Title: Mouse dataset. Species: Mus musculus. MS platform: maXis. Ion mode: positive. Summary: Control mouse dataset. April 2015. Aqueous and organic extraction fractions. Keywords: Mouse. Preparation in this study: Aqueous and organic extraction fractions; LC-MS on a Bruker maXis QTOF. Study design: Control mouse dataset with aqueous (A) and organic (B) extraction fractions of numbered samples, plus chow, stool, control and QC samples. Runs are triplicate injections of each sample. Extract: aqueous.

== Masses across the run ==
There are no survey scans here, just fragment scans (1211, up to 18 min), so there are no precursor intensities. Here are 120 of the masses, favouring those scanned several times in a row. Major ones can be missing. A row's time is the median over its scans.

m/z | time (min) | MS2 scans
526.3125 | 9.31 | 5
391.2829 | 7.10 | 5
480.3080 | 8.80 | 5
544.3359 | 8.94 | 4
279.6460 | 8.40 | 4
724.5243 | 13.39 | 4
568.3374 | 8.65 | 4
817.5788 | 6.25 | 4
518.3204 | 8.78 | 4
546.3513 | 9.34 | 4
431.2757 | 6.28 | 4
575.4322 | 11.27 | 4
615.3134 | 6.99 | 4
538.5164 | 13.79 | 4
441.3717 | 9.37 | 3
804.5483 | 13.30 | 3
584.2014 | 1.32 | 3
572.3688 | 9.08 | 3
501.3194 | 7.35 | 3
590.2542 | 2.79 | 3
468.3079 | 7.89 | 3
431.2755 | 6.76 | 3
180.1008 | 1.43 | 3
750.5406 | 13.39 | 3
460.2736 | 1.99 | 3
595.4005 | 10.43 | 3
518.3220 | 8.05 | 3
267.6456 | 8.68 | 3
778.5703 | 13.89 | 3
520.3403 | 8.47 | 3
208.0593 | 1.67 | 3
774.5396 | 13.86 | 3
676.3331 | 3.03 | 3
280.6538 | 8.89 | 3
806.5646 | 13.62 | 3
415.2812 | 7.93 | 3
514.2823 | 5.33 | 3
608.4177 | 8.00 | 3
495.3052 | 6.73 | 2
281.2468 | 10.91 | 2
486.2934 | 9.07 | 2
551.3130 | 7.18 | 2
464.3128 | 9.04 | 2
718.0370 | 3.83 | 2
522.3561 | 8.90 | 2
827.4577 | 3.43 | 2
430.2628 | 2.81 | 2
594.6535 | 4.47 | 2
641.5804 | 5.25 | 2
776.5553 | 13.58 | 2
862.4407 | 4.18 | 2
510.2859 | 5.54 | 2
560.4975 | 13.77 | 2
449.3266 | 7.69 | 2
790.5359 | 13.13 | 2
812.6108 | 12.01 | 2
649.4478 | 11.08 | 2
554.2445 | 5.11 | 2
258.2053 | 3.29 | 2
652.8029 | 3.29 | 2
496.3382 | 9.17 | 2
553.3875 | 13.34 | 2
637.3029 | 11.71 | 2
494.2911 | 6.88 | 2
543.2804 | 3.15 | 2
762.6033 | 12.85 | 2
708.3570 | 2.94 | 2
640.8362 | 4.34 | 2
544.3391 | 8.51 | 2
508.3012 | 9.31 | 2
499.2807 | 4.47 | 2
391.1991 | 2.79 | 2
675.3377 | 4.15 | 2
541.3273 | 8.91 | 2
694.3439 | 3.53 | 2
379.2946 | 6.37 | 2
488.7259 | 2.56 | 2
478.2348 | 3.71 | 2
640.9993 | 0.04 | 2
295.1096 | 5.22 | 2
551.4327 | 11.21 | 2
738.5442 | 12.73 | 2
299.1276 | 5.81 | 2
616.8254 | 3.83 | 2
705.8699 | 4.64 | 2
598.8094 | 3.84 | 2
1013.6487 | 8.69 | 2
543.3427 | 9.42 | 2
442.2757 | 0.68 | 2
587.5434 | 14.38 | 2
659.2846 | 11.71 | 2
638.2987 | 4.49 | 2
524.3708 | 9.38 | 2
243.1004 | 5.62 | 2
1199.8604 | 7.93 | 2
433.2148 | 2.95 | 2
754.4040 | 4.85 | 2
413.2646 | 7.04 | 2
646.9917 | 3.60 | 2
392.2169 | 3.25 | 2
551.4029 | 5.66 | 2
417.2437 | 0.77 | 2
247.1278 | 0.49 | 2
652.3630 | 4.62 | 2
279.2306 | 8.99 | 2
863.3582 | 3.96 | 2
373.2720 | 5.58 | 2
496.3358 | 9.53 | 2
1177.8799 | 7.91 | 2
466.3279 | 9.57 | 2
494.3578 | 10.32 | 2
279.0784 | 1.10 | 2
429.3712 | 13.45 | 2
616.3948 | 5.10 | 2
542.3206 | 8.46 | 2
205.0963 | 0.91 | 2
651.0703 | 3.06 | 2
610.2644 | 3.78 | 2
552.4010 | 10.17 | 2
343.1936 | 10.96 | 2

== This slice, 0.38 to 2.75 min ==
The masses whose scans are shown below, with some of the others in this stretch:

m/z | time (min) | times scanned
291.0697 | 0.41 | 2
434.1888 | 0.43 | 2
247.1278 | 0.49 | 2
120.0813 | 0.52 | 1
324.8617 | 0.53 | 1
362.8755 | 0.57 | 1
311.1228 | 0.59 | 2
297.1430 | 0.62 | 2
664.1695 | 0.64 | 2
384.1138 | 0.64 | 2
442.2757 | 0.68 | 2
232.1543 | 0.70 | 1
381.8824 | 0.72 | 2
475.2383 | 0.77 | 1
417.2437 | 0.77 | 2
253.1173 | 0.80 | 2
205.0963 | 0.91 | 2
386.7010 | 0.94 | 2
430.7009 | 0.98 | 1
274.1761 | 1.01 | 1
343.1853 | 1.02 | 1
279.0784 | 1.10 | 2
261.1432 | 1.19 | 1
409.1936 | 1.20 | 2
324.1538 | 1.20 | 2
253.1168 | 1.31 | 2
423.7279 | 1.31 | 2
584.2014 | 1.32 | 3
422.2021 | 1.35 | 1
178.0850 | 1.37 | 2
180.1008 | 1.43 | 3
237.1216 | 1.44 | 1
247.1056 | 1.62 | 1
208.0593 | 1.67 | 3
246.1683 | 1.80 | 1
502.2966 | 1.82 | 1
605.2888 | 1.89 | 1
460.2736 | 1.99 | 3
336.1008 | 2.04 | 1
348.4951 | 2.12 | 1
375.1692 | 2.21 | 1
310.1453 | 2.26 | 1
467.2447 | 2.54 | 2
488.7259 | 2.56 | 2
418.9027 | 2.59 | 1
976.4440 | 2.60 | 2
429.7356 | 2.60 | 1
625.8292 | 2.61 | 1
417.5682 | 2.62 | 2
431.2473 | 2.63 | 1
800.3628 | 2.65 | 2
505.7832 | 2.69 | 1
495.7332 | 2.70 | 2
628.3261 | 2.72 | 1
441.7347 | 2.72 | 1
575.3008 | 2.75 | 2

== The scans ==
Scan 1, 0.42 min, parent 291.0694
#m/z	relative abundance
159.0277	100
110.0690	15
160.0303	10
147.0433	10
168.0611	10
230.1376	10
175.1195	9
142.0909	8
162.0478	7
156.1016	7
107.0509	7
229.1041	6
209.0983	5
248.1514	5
Mass differences fit C5H8O4 to 159.0277. Tentatively Inosine, O=c1nc[nH]c2c1ncn2C1OC(CO)C(O)C1O or a related isomer (C10H12N4O5, [M+Na]+). Another ion of the same compound would help confirm this. (p = 0.62)

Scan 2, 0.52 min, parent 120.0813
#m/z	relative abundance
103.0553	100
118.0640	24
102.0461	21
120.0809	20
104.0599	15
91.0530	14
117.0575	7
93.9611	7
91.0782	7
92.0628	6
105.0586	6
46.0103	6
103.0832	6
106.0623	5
Mass differences fit NH3 to 103.0553. Best ion formula, uncertain: C8H10N+. This scan alone may not settle the call.

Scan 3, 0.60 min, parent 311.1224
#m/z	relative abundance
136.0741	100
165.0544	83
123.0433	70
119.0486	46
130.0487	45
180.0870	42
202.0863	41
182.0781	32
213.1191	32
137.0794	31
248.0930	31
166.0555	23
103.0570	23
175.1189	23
Ion formula C14H19N2O6+; adduct and structure open. (p = 0.99) Class: Carboxylic acids and derivatives.

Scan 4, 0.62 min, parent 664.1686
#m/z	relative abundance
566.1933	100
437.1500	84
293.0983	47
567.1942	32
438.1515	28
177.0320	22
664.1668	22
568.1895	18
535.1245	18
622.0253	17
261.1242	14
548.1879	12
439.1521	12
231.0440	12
Mass differences fit H3PO4 to 566.1933, C5H7NO3 to 535.1245. No confident formula. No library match.

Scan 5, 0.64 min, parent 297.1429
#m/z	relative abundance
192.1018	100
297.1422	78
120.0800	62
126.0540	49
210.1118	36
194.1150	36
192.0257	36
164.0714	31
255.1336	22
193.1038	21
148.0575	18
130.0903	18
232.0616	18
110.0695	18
Mass differences fit C2H2O to 255.1336. Best ion formula, uncertain: C14H21N2O5+. This scan alone may not settle the call.

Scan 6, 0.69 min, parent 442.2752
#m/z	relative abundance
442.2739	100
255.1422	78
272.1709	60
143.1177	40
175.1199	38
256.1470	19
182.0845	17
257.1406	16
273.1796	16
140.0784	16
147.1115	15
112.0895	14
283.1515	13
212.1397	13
Low-mass fragments fit 147.1115 C6H15N2O2+. No confident formula. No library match.

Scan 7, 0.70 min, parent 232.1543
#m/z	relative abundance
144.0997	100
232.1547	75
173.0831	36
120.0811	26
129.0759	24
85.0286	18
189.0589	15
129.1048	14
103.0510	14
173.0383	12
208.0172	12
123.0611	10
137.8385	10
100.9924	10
Ion formula C11H22NO4+; adduct and structure open. This scan alone may not settle the call. Much of the strong signal is not assigned to this ion.

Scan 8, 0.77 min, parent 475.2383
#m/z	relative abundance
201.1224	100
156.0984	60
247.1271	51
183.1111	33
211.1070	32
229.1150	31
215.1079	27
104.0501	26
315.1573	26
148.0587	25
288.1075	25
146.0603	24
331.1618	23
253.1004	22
Low-mass fragments fit 104.0501 C7H6N+. No confident formula. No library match.

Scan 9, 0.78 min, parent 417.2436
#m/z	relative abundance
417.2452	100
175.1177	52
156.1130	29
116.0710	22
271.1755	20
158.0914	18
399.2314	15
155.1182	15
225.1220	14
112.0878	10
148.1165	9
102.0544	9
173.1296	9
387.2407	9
Mass differences fit H2O to 399.2314. Best ion formula, uncertain: C17H33N6O6+. (p = 0.59).
Chance of each structure for C17H32N6O6 [M+H]+: 0.07 glutamylisoleucylarginine, CCC(C)C(NC(=O)C(N)CCC(=O)O)C(=O)NC(CCCN=C(N)N)C(=O)O | 0.07 CC(C)CC(NC(=O)CCC(N)C(=O)O)C(=O)NC(CCCN=C(N)N)C(=O)O | 0.04 CCC(C)C(NC(=O)C(CC(=O)O)NC)C(=O)NC(CCCN=C(N)N)C(=O)O (in silico) | 0.04 glutamylleucylarginine, CC(C)CC(NC(=O)C(N)CCC(=O)O)C(=O)NC(CCCN=C(N)N)C(=O)O | 0.78 not listed

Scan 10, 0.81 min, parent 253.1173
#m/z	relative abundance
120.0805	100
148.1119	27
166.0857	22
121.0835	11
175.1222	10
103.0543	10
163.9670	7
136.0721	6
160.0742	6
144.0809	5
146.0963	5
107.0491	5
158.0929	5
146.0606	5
Tentatively Ser-phe, NC(CO)C(=O)NC(Cc1ccccc1)C(=O)O or a related isomer (C12H16N2O4, [M+H]+). (p = 0.63). Class: Carboxylic acids and derivatives.
Chance of each structure for C12H16N2O4 [M+H]+: 0.37 Ser-phe, NC(CO)C(=O)NC(Cc1ccccc1)C(=O)O | 0.03 H-Phe-Ser-OH, NC(Cc1ccccc1)C(=O)NC(CO)C(=O)O | 0.60 not listed

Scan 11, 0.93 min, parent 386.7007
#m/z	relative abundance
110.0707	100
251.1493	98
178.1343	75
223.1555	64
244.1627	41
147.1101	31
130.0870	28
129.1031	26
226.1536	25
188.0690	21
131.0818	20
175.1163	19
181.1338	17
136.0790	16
Low-mass fragments fit 130.0870 C6H12NO2+. No confident formula. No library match.

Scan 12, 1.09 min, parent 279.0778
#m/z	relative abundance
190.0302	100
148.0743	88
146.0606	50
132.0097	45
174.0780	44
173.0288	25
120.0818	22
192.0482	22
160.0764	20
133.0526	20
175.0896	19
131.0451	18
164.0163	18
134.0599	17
Tentatively O=C(O)C1CSC(Cc2c[nH]c3ccc(O)cc23)N1 (C13H14N2O3S, [M+H]+). (p = 0.59).
Chance of each structure for C13H14N2O3S [M+H]+: 0.59 O=C(O)C1CSC(Cc2c[nH]c3ccc(O)cc23)N1 | 0.41 not listed

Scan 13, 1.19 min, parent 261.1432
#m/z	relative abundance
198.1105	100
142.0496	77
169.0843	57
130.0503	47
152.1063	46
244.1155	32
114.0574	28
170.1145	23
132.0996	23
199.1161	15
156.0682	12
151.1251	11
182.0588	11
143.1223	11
Ion C11H21N2O5+, likely [M+H]+ of C11H20N2O5; structure open. (p = 0.76) Class: Carboxylic acids and derivatives.

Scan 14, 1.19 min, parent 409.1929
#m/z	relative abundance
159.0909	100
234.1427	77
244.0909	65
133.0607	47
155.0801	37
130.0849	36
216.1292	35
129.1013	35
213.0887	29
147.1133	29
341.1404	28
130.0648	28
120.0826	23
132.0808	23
Low-mass fragments fit 159.0909 C10H11N2+, 132.0808 C9H10N+, 130.0648 C9H8N+. Commonly read as 159.0909 (tryptophan immonium), 130.0648 (indole methylene), though other structures fit. No confident formula. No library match.

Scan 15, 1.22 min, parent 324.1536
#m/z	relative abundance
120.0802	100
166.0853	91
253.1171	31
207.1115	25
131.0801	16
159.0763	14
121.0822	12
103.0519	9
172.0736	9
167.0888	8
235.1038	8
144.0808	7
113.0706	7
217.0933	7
Likely Ala-Ser-Phe, CC(N)C(=O)NC(CO)C(=O)NC(Cc1ccccc1)C(=O)O or a close isomer (C15H21N3O5, [M+H]+). (p = 0.76) Class: Polypeptides.

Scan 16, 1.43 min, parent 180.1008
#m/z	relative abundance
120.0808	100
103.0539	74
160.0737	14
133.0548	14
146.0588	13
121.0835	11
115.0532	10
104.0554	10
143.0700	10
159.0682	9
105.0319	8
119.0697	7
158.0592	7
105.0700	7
Ion C10H14NO2+, likely [M+H]+ of C10H13NO2; structure open. (p = 0.95)

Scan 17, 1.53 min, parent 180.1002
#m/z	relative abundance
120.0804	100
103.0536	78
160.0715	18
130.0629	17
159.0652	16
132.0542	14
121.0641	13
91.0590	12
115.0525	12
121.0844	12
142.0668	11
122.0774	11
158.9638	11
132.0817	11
Mass differences fit C2H4O2 to 120.0804. Ion C10H14NO2+, likely [M+H]+ of C10H13NO2; structure open. (p = 0.80)

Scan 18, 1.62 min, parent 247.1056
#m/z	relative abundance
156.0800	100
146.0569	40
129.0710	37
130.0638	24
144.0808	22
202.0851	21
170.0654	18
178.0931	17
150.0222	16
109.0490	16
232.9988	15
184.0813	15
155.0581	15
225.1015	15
Mass differences fit CH3NO to 202.0851. Low-mass fragments fit 156.0800 C11H10N+. No confident formula. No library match.

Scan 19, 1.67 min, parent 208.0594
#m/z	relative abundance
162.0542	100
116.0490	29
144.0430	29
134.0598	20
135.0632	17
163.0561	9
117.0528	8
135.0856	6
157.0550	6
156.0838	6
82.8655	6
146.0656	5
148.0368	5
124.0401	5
Mass differences fit CH2O2 to 162.0542, CH2O2 + H2O to 144.0430, C2H2O3 to 134.0598. Ion formula C10H10NO4+; adduct and structure open. This scan alone may not settle the call. (p = 0.96)

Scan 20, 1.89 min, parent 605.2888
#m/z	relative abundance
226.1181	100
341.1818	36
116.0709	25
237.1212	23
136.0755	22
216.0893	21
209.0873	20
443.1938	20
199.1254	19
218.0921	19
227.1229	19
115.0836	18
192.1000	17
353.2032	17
Low-mass fragments fit 116.0709 C5H10NO2+. No confident formula. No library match.

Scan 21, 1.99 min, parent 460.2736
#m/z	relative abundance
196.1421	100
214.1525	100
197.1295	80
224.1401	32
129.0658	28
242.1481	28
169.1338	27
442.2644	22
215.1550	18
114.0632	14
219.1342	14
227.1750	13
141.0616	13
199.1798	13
Mass differences fit H2O to 442.2644. Ion C20H38N5O7+, likely [M+H]+ of C20H37N5O7; structure open.

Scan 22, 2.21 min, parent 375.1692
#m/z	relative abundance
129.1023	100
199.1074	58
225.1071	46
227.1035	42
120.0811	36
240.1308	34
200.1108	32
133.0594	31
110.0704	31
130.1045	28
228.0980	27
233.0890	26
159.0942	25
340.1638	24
Low-mass fragments fit 120.0811 C8H10N+, 110.0704 C5H8N3+. Commonly read as 120.0811 (phenylalanine immonium), 110.0704 (histidine immonium), though other structures fit. No confident formula. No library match.

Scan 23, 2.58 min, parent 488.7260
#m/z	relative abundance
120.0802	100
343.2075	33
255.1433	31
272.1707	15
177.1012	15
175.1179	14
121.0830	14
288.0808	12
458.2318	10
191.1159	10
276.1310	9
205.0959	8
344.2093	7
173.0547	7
Low-mass fragments fit 173.0547 C6H9N2O4+, 120.0802 C8H10N+. Commonly read as 120.0802 (phenylalanine immonium), though other structures fit. No confident formula. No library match.

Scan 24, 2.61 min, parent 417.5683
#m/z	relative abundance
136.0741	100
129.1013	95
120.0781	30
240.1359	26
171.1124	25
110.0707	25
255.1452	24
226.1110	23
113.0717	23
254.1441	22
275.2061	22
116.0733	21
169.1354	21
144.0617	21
Low-mass fragments fit 113.0717 C5H9N2O+. No confident formula. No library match.

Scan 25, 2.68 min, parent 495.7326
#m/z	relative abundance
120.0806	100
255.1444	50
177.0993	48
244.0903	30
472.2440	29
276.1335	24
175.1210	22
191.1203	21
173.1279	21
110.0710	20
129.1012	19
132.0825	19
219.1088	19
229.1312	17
Low-mass fragments fit 120.0806 C8H10N+. Commonly read as 120.0806 (phenylalanine immonium), though other structures fit. No confident formula. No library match.

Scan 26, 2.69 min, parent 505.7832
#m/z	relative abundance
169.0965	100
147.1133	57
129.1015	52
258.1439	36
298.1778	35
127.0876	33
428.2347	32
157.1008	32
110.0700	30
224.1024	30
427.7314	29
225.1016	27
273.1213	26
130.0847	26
Low-mass fragments fit 157.1008 C12H13+. No confident formula. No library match.

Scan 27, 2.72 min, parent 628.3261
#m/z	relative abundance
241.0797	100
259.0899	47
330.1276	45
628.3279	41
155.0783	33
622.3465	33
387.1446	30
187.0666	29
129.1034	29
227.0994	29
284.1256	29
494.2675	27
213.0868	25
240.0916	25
No confident formula. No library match.

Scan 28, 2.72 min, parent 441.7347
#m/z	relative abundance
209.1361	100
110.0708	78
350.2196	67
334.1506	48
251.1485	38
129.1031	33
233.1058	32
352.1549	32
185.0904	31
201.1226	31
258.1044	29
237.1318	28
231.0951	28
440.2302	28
No confident formula. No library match.

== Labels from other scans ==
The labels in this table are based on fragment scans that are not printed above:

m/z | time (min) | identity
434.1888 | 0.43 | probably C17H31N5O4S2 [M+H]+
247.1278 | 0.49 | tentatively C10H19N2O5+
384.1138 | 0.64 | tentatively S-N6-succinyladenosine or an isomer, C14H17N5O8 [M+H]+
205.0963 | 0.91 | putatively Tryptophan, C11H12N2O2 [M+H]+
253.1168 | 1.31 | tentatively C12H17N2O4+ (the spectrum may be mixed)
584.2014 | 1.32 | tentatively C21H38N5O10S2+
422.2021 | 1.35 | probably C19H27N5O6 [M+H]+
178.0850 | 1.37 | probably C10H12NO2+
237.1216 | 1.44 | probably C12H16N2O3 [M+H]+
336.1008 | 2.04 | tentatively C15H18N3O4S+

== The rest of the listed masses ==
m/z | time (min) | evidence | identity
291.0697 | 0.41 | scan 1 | tentatively Inosine or an isomer, C10H12N4O5 [M+Na]+
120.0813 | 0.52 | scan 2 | tentatively C8H10N+
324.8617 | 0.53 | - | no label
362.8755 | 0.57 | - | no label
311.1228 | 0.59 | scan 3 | C14H19N2O6+
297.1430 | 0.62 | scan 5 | tentatively C14H21N2O5+
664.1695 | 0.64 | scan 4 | no label
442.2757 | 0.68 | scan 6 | no label
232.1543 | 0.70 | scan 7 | probably C11H22NO4+ (the spectrum may be mixed)
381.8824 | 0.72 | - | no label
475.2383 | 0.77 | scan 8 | no label
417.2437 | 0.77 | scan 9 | tentatively C17H33N6O6+
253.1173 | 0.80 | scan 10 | tentatively Ser-phe or an isomer, C12H16N2O4 [M+H]+
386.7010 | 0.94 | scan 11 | no label
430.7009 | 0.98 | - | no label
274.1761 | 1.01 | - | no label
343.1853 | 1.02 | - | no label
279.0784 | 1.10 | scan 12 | tentatively O=C(O)C1CSC(Cc2c[nH]c3ccc(O)cc23)N1, C13H14N2O3S [M+H]+
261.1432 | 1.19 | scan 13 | probably C11H20N2O5 [M+H]+
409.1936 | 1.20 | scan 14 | no label
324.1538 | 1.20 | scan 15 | likely Ala-Ser-Phe or an isomer, C15H21N3O5 [M+H]+
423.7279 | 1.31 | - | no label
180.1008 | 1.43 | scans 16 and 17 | probably C10H13NO2 [M+H]+
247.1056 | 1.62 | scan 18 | no label
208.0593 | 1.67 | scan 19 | probably C10H10NO4+
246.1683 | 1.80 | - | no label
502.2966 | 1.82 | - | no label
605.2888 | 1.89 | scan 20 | no label
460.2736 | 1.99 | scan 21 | probably C20H37N5O7 [M+H]+
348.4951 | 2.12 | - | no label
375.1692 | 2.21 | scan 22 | no label
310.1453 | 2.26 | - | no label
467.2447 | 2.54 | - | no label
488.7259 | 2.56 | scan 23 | no label
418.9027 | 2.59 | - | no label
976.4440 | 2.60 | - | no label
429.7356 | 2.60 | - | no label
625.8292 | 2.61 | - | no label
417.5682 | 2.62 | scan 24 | no label
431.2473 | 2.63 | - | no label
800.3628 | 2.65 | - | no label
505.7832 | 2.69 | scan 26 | no label
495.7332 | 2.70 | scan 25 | no label
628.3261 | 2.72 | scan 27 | no label
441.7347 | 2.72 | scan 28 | no label
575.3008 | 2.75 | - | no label